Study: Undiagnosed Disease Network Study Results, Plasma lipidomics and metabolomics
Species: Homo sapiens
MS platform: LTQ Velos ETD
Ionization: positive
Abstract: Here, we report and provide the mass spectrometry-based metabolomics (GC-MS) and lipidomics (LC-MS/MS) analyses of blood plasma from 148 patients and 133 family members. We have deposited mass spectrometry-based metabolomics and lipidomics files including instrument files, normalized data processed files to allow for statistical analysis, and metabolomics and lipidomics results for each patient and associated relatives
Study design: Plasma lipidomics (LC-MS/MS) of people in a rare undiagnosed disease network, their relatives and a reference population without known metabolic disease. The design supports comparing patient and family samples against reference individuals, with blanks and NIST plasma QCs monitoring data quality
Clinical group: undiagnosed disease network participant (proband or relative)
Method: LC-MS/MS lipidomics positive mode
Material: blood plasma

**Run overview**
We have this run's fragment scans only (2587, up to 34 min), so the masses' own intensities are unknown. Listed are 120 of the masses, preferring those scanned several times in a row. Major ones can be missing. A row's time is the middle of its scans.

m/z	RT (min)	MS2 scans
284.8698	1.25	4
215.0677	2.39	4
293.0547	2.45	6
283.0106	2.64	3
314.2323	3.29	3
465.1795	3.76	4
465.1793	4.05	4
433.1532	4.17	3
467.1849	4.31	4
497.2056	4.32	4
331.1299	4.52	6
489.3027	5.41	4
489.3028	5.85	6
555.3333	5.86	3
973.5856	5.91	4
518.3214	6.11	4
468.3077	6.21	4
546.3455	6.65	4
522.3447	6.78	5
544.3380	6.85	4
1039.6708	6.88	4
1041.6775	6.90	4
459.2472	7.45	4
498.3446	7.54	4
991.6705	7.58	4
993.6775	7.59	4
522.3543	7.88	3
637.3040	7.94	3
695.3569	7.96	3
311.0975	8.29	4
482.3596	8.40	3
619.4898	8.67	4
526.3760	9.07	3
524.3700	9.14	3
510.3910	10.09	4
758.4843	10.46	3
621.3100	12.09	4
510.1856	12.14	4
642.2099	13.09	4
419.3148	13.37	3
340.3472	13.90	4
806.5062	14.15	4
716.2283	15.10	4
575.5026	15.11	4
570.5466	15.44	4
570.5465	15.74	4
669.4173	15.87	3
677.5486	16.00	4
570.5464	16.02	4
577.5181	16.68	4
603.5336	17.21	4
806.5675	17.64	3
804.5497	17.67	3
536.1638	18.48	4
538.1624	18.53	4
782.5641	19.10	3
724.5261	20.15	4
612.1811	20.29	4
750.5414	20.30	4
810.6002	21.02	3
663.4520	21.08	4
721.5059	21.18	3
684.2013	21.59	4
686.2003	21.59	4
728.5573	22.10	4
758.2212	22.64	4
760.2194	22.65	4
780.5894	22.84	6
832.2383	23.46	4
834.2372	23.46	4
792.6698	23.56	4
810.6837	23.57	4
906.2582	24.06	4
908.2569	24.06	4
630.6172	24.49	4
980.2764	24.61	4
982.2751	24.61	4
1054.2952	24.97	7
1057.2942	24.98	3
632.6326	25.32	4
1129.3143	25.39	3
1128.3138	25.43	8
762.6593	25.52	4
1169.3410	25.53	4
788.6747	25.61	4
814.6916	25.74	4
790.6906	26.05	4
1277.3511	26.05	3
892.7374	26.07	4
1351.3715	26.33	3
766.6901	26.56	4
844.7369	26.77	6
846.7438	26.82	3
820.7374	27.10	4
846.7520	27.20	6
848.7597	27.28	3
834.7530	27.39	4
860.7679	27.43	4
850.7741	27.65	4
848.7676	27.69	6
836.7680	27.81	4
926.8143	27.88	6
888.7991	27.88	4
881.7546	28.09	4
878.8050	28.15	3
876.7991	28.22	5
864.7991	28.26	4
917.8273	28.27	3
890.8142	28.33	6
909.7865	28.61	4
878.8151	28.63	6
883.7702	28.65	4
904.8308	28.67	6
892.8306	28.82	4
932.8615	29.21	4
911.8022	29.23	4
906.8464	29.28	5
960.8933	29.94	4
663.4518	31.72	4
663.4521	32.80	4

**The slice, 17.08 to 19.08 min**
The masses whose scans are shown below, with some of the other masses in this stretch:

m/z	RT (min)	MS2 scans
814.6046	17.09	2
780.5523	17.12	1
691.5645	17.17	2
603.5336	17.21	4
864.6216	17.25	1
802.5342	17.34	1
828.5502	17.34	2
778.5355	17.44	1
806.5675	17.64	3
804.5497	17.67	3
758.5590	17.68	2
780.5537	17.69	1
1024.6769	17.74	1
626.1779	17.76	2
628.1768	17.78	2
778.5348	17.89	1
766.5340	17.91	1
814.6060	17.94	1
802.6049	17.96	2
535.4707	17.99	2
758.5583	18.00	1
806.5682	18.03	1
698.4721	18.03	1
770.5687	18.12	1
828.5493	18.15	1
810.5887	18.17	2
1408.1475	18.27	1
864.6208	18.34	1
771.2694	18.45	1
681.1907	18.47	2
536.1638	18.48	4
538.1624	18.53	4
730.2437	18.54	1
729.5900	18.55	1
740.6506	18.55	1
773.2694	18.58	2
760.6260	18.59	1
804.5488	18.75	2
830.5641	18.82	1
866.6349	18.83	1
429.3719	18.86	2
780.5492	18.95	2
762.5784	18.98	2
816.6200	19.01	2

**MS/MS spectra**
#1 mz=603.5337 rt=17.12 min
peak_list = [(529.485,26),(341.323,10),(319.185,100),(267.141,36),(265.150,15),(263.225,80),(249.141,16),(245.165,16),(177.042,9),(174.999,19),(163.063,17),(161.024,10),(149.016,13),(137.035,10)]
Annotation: The ion is C39H71O4+. This scan alone may not settle the call. Much of the strong signal is not assigned to this ion.

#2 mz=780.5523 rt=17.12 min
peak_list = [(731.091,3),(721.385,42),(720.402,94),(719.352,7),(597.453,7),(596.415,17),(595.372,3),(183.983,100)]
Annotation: The ion is C44H79NO8P+. This scan alone may not settle the call. Much of the strong signal is not assigned to this ion.

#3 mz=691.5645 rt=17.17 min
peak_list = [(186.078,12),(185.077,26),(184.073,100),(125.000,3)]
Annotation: Reads as inorganic or metal-containing ion. This scan alone may not settle the call.

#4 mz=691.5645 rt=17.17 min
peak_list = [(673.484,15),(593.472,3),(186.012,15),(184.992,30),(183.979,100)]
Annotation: Reads as inorganic or metal-containing ion. This scan alone may not settle the call.

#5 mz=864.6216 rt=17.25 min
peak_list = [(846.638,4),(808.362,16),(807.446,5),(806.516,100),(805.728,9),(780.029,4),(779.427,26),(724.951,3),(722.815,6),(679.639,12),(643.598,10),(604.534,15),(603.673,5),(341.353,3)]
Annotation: Tentative composition C46H90NO11S+. This scan alone may not settle the call. Much of the strong signal is not assigned to this ion.

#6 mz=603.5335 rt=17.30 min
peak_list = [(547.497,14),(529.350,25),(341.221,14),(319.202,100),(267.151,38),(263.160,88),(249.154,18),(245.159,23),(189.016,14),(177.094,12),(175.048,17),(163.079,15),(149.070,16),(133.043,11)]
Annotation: The ion is C39H71O4+. This scan alone may not settle the call. Much of the strong signal is not assigned to this ion.

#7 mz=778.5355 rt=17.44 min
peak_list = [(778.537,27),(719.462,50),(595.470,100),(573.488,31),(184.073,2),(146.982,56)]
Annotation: Tentative composition C42H78NNaO8P+. Class: Glycerophospholipids.
Peak assignments: 146.982: C2H5NaO4P+; 573.488: C37H65O4+; 719.462: C39H69NaO8P+ loss of C3H9N; 778.537: C42H78NNaO8P+ (precursor)

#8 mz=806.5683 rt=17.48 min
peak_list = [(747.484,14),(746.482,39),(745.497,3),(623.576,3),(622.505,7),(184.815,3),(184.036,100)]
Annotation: Likely formula C46H80NO8P ([M+H]+, ion C46H81NO8P+). Class: Glycerophospholipids.
Peak assignments: 184.036: C4H11NO5P+

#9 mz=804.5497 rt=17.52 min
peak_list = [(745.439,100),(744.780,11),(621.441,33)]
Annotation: The ion is C44H80NNaO8P+. This scan alone may not settle the call. Much of the strong signal is not assigned to this ion.

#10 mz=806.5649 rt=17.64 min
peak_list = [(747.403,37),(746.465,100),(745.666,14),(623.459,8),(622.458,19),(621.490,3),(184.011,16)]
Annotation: Tentative composition C46H81NO8P+. This scan alone may not settle the call. Much of the strong signal is not assigned to this ion.

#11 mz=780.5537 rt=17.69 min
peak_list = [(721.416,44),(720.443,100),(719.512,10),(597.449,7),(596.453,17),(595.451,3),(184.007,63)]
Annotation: Tentative composition C44H79NO8P+. This scan alone may not settle the call. Much of the strong signal is not assigned to this ion.

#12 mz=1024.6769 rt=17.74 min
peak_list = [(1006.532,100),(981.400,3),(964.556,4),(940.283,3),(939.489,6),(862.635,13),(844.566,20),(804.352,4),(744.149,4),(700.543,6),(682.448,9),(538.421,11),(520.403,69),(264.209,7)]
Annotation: Tentative composition C52H98NO18+. This scan alone may not settle the call. Much of the strong signal is not assigned to this ion.

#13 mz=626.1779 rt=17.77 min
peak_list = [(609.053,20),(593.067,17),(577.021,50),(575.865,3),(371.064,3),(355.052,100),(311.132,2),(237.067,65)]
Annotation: Reads as siloxane background ion. This scan alone may not settle the call.

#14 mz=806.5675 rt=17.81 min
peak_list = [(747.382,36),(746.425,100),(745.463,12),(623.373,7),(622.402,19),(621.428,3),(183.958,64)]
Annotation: Tentative composition C46H81NO8P+. Much of the strong signal is not assigned to this ion.

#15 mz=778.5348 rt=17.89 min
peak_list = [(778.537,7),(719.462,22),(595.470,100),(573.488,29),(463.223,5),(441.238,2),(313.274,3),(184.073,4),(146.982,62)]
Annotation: Tentative composition C42H78NNaO8P+. Class: Glycerophospholipids.
Peak assignments: 146.982: C2H5NaO4P+; 463.223: C23H37NaO6P+; 573.488: C37H65O4+; 719.462: C39H69NaO8P+ loss of C3H9N; 778.537: C42H78NNaO8P+ (precursor)

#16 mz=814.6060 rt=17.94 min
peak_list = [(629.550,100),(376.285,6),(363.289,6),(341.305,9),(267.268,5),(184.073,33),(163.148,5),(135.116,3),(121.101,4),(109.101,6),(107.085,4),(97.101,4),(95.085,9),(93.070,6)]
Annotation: Fragments with one fitting formula: 163.148 C12H19+, 109.101 C8H13+, 95.085 C7H11+, 93.070 C7H9+. No formula scored well. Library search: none.

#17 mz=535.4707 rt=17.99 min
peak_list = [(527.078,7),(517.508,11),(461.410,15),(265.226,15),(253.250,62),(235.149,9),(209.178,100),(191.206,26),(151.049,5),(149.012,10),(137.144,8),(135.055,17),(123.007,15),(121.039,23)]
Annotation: The ion is C34H63O4+. This scan alone may not settle the call.

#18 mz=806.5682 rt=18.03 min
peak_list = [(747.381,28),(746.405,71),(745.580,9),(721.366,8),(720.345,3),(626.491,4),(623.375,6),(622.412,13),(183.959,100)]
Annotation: Tentative composition C46H81NO8P+. This scan alone may not settle the call. Much of the strong signal is not assigned to this ion.

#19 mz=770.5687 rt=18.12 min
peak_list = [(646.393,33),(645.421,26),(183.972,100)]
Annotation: Tentative composition C43H81NO8P+. Much of the strong signal is not assigned to this ion.

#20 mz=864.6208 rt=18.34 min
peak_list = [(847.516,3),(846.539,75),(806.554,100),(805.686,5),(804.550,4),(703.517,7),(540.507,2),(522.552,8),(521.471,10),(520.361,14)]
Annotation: Tentative composition C46H88NO13+. What was isolated is the M+2 isotope of that ion.

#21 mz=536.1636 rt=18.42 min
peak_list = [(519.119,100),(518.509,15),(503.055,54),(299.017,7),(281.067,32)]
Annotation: Reads as siloxane background ion. This scan alone may not settle the call.

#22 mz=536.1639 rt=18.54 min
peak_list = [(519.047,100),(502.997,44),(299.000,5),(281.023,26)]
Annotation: Reads as siloxane background ion. This scan alone may not settle the call.

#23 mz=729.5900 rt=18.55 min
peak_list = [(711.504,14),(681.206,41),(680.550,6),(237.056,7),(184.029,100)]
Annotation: Likely formula C41H81N2O6P ([M+H]+, ion C41H82N2O6P+). This scan alone may not settle the call.
Peak assignments: 184.029: C8H9O3P+•

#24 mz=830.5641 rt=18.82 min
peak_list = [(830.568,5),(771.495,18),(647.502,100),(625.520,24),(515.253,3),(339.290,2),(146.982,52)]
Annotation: Likely formula C46H82NO8P ([M+Na]+, ion C46H82NNaO8P+). Class: Glycerophospholipids.
Peak assignments: 146.982: C2H5NaO4P+; 625.520: C41H69O4+; 771.495: C43H73NaO8P+ loss of C3H9N; 830.568: C46H82NNaO8P+ (precursor)

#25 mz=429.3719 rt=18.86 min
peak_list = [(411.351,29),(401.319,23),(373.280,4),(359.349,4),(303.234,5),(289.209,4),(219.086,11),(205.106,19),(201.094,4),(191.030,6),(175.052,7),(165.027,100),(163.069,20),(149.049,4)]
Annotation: The ion is C29H49O2+. This scan alone may not settle the call. Much of the strong signal is not assigned to this ion.

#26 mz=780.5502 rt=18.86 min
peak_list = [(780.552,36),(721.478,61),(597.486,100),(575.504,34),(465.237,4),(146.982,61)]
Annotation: Likely formula C42H80NO8P ([M+Na]+, ion C42H80NNaO8P+). Class: Glycerophospholipids.
Peak assignments: 146.982: C2H5NaO4P+; 575.504: C37H67O4+; 721.478: C39H71NaO8P+ loss of C3H9N; 780.552: C42H80NNaO8P+ (precursor)

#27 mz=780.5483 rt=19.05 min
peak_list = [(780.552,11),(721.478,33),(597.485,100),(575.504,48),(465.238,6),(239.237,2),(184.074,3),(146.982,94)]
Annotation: Likely formula C42H80NO8P ([M+Na]+, ion C42H80NNaO8P+). Class: Glycerophospholipids.
Peak assignments: 146.982: C2H5NaO4P+; 465.238: C23H39NaO6P+; 575.504: C37H67O4+; 721.478: C39H71NaO8P+ loss of C3H9N; 780.552: C42H80NNaO8P+ (precursor)

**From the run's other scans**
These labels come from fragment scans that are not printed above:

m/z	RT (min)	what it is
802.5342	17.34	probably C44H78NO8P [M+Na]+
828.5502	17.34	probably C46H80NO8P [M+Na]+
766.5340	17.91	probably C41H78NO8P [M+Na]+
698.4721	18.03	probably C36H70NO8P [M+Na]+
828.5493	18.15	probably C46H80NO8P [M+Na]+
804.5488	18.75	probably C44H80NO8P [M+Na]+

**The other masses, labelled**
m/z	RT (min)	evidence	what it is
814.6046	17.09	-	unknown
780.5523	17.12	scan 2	probably C44H79NO8P+ (the spectrum may be mixed)
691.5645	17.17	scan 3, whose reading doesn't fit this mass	unknown
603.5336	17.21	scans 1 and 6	probably C39H71O4+ (the spectrum may be mixed)
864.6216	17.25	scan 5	tentatively C46H90NO11S+ (the spectrum may be mixed)
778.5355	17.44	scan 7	tentatively C42H78NNaO8P+
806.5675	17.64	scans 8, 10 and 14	probably C46H80NO8P [M+H]+
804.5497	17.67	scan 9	probably C44H80NNaO8P+ (the spectrum may be mixed)
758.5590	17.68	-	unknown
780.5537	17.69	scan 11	tentatively C44H79NO8P+ (the spectrum may be mixed)
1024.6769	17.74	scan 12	tentatively C52H98NO18+ (the spectrum may be mixed)
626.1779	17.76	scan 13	probably a siloxane background ion
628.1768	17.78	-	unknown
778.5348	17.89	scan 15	tentatively C42H78NNaO8P+
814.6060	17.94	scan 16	unknown
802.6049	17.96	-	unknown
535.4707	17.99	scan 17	probably C34H63O4+
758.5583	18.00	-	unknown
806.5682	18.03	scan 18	tentatively C46H81NO8P+ (the spectrum may be mixed)
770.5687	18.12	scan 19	tentatively C43H81NO8P+ (the spectrum may be mixed)
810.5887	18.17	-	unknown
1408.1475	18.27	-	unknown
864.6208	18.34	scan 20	perhaps an isotope peak of C46H88NO13+
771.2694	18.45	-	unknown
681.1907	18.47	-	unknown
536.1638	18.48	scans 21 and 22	probably a siloxane background ion
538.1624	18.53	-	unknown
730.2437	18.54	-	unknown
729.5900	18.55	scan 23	probably C41H81N2O6P [M+H]+
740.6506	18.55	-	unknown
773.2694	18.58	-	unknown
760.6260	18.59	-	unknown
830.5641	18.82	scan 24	probably C46H82NO8P [M+Na]+
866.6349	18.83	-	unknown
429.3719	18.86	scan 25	probably C29H49O2+ (the spectrum may be mixed)
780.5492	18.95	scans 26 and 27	probably C42H80NO8P [M+Na]+
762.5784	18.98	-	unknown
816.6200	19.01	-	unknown